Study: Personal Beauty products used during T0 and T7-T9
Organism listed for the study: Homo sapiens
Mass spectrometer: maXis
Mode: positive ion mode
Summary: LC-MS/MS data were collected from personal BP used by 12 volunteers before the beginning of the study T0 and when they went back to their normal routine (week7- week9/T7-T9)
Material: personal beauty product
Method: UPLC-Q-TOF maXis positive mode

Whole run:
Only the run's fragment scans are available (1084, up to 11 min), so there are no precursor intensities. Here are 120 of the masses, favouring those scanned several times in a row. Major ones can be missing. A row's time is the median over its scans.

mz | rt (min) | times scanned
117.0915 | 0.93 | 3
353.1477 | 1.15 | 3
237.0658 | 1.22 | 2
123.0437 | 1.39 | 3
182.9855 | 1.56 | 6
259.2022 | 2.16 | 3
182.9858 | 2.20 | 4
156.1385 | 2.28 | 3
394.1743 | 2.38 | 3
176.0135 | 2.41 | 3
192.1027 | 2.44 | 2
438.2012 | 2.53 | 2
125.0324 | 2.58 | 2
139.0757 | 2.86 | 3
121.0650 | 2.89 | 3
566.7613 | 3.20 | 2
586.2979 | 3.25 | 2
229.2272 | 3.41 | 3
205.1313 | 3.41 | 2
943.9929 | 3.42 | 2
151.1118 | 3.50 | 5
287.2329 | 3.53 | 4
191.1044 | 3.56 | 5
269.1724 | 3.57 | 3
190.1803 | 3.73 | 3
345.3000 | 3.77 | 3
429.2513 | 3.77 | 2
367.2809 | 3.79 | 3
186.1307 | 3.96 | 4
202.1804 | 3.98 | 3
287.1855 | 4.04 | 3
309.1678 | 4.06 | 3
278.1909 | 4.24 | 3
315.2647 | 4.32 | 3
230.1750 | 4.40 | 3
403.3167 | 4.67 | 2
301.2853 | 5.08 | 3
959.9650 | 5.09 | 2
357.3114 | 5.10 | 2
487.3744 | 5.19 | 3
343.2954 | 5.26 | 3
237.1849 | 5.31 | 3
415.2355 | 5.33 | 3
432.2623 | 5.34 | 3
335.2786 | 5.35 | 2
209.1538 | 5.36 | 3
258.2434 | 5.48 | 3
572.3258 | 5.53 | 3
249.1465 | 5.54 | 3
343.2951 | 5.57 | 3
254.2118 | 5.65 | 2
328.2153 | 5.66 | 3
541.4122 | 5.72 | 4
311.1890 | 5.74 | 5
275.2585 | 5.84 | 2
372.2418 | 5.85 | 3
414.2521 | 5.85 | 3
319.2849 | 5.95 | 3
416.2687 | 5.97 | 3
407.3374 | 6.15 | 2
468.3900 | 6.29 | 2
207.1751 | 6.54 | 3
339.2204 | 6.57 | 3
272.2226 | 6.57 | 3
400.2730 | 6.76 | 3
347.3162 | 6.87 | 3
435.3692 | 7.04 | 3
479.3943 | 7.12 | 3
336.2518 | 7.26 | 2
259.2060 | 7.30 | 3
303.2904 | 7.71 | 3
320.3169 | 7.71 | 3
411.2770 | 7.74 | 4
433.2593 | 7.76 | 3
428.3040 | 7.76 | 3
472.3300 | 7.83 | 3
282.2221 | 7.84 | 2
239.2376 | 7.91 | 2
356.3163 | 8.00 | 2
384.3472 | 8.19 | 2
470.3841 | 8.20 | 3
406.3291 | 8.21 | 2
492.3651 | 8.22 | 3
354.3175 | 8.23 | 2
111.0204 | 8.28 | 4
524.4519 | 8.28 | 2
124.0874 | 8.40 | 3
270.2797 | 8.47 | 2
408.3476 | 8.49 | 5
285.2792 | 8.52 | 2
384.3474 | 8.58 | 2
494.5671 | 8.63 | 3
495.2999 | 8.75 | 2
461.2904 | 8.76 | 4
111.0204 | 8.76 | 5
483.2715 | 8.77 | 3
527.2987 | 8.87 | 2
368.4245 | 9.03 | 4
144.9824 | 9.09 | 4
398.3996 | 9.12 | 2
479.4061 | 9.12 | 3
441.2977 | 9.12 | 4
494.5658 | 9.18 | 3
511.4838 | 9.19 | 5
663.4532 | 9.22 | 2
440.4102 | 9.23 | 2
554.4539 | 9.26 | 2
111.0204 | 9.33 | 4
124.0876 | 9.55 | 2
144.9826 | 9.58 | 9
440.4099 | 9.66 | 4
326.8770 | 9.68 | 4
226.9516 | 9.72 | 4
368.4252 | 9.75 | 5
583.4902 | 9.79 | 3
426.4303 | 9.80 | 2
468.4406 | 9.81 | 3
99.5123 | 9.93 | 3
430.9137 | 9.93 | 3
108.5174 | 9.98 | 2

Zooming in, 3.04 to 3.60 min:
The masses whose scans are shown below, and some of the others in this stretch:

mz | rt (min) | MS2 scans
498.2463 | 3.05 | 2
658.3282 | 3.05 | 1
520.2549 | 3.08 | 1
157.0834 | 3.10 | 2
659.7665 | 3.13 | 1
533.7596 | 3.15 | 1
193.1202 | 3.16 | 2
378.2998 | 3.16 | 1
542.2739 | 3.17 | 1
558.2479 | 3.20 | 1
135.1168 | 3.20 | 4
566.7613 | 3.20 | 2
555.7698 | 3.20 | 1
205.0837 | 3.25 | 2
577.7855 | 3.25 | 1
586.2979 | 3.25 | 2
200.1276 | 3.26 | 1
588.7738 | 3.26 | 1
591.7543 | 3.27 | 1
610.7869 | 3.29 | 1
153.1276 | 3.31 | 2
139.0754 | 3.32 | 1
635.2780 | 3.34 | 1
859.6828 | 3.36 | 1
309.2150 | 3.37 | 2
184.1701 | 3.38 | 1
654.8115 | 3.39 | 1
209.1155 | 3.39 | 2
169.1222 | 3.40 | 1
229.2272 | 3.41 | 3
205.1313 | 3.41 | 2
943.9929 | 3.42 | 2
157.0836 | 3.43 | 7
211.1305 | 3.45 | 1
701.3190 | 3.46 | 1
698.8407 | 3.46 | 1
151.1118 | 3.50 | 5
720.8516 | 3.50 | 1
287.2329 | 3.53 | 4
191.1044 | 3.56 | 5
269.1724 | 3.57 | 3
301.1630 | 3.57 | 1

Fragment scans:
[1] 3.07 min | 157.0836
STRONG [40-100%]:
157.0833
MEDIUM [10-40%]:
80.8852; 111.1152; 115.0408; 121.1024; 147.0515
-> The ion is C6H14NaO3+. Another ion of the same compound would help confirm this.

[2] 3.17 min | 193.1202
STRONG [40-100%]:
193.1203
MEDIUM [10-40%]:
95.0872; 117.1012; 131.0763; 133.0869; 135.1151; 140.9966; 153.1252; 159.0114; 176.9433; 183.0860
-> Ion formula probably C10H18NaO2+. Another ion of the same compound would help confirm this.

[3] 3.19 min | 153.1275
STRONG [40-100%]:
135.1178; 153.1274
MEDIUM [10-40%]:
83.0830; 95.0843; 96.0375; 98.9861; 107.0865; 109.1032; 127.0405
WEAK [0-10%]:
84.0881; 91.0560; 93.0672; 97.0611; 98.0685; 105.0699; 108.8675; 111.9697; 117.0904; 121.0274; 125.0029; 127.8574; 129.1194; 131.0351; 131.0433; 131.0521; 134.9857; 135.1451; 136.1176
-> The ion is C10H17O+.

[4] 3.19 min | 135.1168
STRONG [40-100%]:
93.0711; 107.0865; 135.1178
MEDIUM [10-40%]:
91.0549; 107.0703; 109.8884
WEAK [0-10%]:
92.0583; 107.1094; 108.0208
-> The ion is C10H15+.
Fragment ions:
91.0549: C7H7+ loss of C3H8
93.0711: C7H9+ loss of C3H6
107.0865: C8H11+ loss of C2H4
135.1178: C10H15+ (precursor)

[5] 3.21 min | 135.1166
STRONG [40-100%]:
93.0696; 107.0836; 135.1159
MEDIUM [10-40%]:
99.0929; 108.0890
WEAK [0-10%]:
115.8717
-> The ion is C10H15+.

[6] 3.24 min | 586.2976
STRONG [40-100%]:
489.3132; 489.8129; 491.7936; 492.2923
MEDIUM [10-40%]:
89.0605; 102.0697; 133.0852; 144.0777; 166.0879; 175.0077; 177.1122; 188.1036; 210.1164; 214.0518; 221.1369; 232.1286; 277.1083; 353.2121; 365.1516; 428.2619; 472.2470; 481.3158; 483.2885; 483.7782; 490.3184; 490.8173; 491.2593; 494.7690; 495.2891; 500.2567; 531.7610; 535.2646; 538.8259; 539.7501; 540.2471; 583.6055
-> Fragments with one fitting formula: 89.0605 C4H9O2+. Commonly read as 89.0605 (polyethylene glycol unit), though other structures fit.

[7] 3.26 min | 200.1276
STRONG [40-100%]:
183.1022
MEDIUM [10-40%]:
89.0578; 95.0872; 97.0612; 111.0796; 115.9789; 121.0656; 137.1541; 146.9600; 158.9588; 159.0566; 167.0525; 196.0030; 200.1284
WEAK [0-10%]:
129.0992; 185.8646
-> Ion formula probably C10H18NO3+. Some main peaks are unassigned, so the spectrum may be mixed.

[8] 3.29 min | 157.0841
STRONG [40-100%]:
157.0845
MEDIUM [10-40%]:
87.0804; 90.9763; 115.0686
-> Ion formula probably C6H14NaO3+. Another ion of the same compound would help confirm this.

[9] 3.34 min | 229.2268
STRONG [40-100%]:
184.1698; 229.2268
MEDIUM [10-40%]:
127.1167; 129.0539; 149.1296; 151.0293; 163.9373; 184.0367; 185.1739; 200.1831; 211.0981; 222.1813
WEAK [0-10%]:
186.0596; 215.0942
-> The ion is C13H29N2O+. This scan alone may not settle the call.

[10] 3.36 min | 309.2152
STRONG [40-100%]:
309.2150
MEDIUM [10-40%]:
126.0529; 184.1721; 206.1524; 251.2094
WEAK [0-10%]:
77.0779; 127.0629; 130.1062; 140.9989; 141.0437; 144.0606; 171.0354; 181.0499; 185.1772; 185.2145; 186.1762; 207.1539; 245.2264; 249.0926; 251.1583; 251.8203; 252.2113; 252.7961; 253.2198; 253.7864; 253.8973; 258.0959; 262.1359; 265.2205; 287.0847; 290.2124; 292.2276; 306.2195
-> Ion formula probably C15H30N2NaO3+. Another ion of the same compound would help confirm this.
Fragment ions:
126.0529: C4H9NNaO2+
309.2150: C15H30N2NaO3+ (precursor)

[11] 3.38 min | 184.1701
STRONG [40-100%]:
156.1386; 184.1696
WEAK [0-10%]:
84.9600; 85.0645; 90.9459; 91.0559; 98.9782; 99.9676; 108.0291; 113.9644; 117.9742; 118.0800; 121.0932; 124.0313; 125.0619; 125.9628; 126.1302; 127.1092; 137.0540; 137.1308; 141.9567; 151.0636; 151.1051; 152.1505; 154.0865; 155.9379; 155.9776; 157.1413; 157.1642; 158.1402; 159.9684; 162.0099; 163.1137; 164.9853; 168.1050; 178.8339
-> C11H22NO+; most likely C11H21NO as [M+H]+. No structure assigned.
Fragment ions:
156.1386: C9H18NO+ loss of C2H4
184.1696: C11H22NO+ (precursor)

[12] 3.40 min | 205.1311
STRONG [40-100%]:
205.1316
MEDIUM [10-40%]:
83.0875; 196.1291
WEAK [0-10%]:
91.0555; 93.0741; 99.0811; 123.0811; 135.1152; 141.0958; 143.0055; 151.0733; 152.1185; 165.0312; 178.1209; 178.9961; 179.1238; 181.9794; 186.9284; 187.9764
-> Ion formula probably C10H18N2NaO+. This scan alone may not settle the call.

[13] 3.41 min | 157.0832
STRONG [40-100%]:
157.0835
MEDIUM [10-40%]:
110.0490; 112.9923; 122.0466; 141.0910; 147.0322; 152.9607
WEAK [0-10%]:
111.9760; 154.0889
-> Ion formula probably C6H14NaO3+. Another ion of the same compound would help confirm this.

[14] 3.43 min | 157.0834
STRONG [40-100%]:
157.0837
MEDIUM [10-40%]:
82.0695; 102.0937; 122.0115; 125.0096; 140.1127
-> Ion formula probably C6H14NaO3+. Another ion of the same compound would help confirm this.

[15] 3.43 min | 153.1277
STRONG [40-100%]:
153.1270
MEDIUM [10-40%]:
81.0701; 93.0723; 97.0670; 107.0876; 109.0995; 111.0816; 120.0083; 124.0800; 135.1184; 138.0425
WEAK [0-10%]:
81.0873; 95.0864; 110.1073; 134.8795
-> C10H17O+; most likely C10H16O as [M+H]+. No structure assigned.

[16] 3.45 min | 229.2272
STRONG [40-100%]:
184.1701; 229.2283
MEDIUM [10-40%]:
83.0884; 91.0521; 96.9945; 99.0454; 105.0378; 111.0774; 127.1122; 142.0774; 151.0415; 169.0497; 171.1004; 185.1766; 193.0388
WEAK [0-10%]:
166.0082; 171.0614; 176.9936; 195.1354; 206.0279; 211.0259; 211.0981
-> The ion is C13H29N2O+. This scan alone may not settle the call.

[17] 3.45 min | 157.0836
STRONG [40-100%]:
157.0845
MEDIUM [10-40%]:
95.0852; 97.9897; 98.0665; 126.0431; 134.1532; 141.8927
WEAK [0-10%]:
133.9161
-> Ion formula probably C6H14NaO3+. Another ion of the same compound would help confirm this. Some main peaks are unassigned, so the spectrum may be mixed.

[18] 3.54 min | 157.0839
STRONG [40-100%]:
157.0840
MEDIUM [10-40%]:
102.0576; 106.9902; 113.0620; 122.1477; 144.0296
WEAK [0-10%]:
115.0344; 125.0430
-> Ion formula probably C6H14NaO3+. Another ion of the same compound would help confirm this.

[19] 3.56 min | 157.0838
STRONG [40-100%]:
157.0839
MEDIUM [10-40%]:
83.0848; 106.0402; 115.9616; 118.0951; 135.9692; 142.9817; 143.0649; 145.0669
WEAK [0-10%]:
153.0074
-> Ion formula probably C6H14NaO3+. Another ion of the same compound would help confirm this.

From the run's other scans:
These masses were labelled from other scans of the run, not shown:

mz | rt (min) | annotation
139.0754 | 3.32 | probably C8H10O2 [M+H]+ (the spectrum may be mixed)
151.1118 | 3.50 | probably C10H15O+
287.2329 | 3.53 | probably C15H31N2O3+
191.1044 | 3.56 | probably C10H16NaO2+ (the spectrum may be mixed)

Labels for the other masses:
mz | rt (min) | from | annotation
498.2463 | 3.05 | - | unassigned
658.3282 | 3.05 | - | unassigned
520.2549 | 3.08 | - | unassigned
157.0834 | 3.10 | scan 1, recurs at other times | probably C6H14NaO3+ (perhaps background, or a peak's tail)
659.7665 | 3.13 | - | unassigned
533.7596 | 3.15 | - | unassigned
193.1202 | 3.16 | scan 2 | tentatively C10H18NaO2+
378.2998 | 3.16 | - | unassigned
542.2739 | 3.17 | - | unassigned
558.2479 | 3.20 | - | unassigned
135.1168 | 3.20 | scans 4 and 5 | C10H15+
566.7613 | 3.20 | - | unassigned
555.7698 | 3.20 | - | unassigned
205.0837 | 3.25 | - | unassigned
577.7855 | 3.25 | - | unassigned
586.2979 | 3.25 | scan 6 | unassigned
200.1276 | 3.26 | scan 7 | tentatively C10H18NO3+ (the spectrum may be mixed)
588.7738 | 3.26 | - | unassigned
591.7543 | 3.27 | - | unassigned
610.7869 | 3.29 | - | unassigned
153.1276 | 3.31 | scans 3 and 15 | probably C10H16O [M+H]+
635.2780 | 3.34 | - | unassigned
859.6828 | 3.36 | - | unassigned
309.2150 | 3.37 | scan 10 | tentatively C15H30N2NaO3+
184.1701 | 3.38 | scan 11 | probably C11H21NO [M+H]+
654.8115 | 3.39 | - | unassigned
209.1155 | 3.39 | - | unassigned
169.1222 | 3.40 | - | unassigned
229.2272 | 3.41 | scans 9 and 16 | probably C13H29N2O+
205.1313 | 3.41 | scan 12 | tentatively C10H18N2NaO+
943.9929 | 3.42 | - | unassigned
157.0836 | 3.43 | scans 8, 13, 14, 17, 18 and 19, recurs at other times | tentatively C6H14NaO3+ (perhaps background, or a peak's tail)
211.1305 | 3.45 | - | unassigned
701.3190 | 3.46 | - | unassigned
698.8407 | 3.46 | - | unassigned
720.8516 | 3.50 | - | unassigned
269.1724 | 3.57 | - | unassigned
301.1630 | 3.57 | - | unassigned